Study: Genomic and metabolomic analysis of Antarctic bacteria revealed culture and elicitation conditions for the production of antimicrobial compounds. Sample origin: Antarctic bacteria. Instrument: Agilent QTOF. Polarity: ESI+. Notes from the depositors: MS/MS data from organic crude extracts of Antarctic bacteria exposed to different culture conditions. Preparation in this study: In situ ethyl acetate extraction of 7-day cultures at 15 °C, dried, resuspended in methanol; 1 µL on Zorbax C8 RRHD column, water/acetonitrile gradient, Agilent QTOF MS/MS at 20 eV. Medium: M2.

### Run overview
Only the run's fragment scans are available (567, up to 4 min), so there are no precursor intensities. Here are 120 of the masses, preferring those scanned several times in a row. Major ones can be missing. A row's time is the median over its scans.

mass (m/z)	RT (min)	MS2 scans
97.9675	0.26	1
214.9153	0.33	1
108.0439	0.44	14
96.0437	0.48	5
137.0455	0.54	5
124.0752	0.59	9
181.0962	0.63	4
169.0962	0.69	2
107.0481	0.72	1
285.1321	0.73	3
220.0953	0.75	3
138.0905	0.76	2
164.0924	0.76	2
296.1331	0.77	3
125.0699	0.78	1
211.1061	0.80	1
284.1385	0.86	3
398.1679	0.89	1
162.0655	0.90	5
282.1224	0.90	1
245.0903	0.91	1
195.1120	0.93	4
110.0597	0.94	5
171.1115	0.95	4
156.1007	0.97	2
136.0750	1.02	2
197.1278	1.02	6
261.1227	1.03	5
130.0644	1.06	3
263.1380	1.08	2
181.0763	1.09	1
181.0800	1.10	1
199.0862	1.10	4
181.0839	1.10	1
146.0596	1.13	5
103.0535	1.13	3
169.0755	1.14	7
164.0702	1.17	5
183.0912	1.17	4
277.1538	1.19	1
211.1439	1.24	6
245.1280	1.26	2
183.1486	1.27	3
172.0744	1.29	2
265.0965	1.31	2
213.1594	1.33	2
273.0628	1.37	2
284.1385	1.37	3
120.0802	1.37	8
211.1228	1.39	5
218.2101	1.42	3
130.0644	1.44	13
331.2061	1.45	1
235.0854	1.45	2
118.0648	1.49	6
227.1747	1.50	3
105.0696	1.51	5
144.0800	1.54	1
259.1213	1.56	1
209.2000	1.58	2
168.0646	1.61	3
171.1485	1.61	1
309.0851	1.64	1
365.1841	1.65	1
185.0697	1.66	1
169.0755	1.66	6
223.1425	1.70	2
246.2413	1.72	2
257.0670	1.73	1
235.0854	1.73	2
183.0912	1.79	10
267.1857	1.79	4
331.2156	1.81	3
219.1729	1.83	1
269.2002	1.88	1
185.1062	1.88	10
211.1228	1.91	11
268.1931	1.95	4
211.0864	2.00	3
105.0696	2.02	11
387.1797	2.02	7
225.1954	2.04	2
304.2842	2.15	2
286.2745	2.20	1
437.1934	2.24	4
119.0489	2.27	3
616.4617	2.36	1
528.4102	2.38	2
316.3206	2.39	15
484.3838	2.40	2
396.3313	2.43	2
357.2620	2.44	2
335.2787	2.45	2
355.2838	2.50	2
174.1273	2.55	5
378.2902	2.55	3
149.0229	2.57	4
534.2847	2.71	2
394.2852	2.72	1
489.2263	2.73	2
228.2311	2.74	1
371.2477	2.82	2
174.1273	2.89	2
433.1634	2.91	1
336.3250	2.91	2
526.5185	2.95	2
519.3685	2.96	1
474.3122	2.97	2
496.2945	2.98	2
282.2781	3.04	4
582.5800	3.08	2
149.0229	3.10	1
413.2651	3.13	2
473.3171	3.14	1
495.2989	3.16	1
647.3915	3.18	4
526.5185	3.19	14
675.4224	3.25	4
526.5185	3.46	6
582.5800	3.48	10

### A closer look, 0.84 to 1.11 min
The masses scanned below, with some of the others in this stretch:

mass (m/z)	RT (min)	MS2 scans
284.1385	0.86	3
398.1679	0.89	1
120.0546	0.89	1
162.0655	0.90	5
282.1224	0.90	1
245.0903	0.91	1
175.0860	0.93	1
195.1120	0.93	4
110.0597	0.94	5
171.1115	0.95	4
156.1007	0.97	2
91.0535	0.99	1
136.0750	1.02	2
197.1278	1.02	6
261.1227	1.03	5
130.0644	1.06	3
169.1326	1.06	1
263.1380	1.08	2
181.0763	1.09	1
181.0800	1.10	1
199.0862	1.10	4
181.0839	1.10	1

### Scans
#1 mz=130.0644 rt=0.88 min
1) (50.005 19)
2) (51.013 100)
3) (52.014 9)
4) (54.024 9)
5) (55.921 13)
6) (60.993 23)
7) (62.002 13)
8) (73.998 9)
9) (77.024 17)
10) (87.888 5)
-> Ion formula probably C9H8N+. Some main peaks are unassigned, so the spectrum may be mixed.

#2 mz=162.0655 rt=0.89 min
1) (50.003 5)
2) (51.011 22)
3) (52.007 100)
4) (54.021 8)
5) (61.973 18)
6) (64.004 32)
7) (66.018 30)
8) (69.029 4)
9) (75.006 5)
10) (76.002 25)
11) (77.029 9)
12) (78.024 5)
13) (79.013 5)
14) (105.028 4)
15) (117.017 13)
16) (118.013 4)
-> Ion C8H8N3O+, likely [M+H]+ of C8H7N3O; structure open. This scan alone may not settle the call.
Peak formulas, by exact mass: 50.003 C3N+ (C5H8N2O lost)

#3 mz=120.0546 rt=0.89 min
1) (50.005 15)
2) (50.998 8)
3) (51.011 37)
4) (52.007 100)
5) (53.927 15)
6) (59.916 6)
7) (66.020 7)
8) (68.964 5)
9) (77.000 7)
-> Ion formula probably C6H6N3+. This scan alone may not settle the call. Some main peaks are unassigned, so the spectrum may be mixed.

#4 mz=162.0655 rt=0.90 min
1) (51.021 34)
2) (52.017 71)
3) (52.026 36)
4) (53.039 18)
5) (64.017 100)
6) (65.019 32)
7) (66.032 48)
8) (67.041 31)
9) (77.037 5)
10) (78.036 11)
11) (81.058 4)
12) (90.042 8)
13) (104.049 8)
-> Ion formula probably C8H8N3O+.
Peak formulas, by exact mass: 104.049 C7H6N+ (CH2N2O lost); 77.037 C6H5+ (C2H3N3O lost); 64.017 C4H2N+ (C4H6N2O lost); 53.039 C4H5+ (C4H3N3O lost); 52.017 C3H2N+ (C5H6N2O lost)

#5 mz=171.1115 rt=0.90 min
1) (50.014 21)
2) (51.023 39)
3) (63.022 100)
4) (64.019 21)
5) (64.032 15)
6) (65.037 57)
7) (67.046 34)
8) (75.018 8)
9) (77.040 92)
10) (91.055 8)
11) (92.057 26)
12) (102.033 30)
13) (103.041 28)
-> Composition C8H15N2O2+; not identified further. This scan alone may not settle the call.
Peak formulas, by exact mass: 91.055 C7H7+; 65.037 C5H5+ (C3H10N2O2 lost); 64.019 C4H2N+; 63.022 C5H3+; 51.023 C4H3+ (C4H12N2O2 lost)

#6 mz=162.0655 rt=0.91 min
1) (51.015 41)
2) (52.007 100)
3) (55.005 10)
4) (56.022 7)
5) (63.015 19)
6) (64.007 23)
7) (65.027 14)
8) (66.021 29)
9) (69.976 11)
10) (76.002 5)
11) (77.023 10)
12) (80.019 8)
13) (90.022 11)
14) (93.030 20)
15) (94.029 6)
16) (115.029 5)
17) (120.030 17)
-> Composition C8H8N3O+; not identified further. This scan alone may not settle the call. Some main peaks are unassigned, so the spectrum may be mixed.

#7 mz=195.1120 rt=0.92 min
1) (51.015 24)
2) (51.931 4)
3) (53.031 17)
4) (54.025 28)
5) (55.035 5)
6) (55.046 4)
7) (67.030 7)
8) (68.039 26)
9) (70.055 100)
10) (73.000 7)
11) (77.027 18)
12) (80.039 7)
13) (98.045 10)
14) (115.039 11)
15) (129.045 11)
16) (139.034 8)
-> Ion formula probably C10H15N2O2+. This scan alone may not settle the call. Some main peaks are unassigned, so the spectrum may be mixed.

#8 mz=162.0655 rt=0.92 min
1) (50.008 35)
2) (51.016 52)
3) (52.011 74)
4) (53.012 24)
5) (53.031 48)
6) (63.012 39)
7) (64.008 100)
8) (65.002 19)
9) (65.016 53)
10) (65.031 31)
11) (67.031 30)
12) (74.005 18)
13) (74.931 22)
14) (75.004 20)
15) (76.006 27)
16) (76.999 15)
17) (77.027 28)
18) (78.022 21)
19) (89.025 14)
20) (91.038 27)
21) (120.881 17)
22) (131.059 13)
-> Ion formula probably C8H8N3O+. This scan alone may not settle the call. Some main peaks are unassigned, so the spectrum may be mixed.

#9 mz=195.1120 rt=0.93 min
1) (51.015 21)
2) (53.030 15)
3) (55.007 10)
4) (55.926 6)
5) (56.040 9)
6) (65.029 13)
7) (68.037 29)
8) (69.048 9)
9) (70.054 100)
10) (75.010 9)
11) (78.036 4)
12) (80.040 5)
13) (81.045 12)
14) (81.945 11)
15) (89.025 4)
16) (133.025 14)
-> Ion formula probably C10H15N2O2+. This scan alone may not settle the call. Some main peaks are unassigned, so the spectrum may be mixed.

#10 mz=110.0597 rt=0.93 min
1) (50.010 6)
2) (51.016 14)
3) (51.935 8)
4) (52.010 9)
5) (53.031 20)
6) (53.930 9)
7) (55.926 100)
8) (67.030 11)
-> Composition C6H8NO+; not identified further. Some main peaks are unassigned, so the spectrum may be mixed.

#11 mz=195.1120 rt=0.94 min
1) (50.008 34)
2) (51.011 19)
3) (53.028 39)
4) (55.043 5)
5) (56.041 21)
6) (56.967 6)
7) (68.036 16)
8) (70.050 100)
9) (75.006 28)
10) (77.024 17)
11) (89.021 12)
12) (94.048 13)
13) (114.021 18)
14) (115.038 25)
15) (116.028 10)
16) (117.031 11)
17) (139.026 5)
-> Ion formula probably C10H15N2O2+. This scan alone may not settle the call. Some main peaks are unassigned, so the spectrum may be mixed.

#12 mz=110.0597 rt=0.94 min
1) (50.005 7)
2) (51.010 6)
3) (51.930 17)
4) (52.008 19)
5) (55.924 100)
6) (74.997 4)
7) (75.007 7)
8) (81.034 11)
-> Composition C6H8NO+; not identified further. This scan alone may not settle the call. Some main peaks are unassigned, so the spectrum may be mixed.

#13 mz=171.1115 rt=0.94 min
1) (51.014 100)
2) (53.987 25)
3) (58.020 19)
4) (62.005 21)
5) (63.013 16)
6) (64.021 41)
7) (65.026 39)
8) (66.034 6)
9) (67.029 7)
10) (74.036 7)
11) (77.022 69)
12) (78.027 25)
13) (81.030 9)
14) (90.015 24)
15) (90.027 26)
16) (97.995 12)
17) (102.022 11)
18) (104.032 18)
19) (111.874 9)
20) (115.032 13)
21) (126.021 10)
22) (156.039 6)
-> Ion formula probably C8H15N2O2+. This scan alone may not settle the call. Some main peaks are unassigned, so the spectrum may be mixed.

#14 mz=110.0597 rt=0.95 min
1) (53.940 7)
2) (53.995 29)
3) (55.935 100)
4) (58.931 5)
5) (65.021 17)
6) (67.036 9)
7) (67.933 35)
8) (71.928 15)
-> Composition C6H8NO+; not identified further. This scan alone may not settle the call. Some main peaks are unassigned, so the spectrum may be mixed.

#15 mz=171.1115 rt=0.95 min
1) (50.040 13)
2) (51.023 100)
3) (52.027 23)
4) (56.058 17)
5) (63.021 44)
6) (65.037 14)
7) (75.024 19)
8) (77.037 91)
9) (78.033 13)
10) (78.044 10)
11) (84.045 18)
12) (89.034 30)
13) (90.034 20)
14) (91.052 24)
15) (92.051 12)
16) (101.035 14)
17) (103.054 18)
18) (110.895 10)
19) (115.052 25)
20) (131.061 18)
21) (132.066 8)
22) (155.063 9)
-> Ion formula probably C8H15N2O2+.
Peak formulas, by exact mass: 101.035 C3H5N2O2+ (C5H10 lost); 92.051 C6H6N+; 90.034 C6H4N+; 89.034 C2H5N2O2+ (C6H10 lost); 84.045 C4H6NO+ (C4H9NO lost); 78.033 C5H4N+; 77.037 C6H5+; 65.037 C5H5+ (C3H10N2O2 lost); 63.021 C5H3+; 51.023 C4H3+ (C4H12N2O2 lost)

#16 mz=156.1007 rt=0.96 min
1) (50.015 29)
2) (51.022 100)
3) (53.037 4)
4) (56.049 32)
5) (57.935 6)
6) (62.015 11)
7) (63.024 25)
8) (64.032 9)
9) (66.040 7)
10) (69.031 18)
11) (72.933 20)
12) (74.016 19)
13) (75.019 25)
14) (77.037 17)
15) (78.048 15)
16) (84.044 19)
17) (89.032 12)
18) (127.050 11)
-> Ion C8H14NO2+, likely [M+H]+ of C8H13NO2; structure open.
Peak formulas, by exact mass: 84.044 C4H6NO+ (C4H8O lost); 77.037 C6H5+; 63.024 C5H3+; 56.049 C3H6N+ (C5H8O2 lost); 53.037 C4H5+ (C4H9NO2 lost); 51.022 C4H3+ (C4H11NO2 lost)

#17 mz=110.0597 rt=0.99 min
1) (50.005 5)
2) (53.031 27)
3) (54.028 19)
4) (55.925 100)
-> Composition C6H8NO+; not identified further. This scan alone may not settle the call. Some main peaks are unassigned, so the spectrum may be mixed.

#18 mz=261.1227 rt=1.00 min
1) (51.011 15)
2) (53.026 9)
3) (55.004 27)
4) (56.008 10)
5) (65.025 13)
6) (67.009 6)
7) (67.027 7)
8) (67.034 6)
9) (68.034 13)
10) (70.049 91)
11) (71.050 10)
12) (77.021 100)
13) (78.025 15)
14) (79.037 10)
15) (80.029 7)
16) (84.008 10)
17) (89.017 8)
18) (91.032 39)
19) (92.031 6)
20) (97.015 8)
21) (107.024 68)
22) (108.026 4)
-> Composition C14H17N2O3+; not identified further. This scan alone may not settle the call.

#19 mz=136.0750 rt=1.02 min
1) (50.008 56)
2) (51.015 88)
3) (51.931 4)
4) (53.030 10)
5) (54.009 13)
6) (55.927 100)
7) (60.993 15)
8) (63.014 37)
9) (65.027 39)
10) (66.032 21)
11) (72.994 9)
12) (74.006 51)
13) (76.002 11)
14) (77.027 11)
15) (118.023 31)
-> Ion formula probably C8H10NO+. Some main peaks are unassigned, so the spectrum may be mixed.

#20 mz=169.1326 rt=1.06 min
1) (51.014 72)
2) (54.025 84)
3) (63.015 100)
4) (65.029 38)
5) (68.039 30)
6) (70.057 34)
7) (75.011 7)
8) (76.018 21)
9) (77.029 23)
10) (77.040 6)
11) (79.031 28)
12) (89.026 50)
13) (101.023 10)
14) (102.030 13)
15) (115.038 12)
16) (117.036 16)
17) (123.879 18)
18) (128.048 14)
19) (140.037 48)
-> Ion formula probably C9H17N2O+. This ion alone may not settle the call. Some main peaks are unassigned, so the spectrum may be mixed.

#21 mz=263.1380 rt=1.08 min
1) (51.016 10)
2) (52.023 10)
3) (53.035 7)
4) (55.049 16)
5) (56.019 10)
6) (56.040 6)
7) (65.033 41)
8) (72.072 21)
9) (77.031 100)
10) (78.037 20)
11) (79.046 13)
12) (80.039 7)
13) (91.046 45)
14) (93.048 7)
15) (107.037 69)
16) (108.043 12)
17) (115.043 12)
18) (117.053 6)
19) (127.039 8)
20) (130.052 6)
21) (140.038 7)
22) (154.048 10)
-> Composition C14H19N2O3+; not identified further. This scan alone may not settle the call. Some main peaks are unassigned, so the spectrum may be mixed.

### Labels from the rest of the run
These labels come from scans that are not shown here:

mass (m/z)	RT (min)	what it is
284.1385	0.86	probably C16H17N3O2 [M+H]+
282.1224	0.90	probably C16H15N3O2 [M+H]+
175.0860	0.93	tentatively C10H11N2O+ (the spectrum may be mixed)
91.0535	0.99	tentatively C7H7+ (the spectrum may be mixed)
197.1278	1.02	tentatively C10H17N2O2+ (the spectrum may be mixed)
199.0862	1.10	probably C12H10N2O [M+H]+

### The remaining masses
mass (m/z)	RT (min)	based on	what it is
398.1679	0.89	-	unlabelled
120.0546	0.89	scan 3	tentatively C6H6N3+ (the spectrum may be mixed)
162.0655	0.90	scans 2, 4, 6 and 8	probably C8H7N3O [M+H]+
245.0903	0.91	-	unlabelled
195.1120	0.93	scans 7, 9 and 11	tentatively C10H15N2O2+ (the spectrum may be mixed)
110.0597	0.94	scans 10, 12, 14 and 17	probably C6H8NO+ (the spectrum may be mixed)
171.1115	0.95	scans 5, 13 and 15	probably C8H15N2O2+
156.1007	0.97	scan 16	probably C8H13NO2 [M+H]+
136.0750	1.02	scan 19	tentatively C8H10NO+ (the spectrum may be mixed)
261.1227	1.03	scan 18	probably C14H17N2O3+
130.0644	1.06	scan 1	tentatively C9H8N+ (the spectrum may be mixed)
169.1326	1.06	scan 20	tentatively C9H17N2O+ (the spectrum may be mixed)
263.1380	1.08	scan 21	probably C14H19N2O3+ (the spectrum may be mixed)
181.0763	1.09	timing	probably [M+H-H2O]+ of the molecule that gives 199.0862 (C12H10N2O)
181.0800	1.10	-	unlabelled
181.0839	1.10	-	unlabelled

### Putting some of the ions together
- At 1.10 min, 2 masses probably come from one molecule, C12H10N2O: 199.0862 [M+H]+ and 181.0763 [M+H-H2O]+.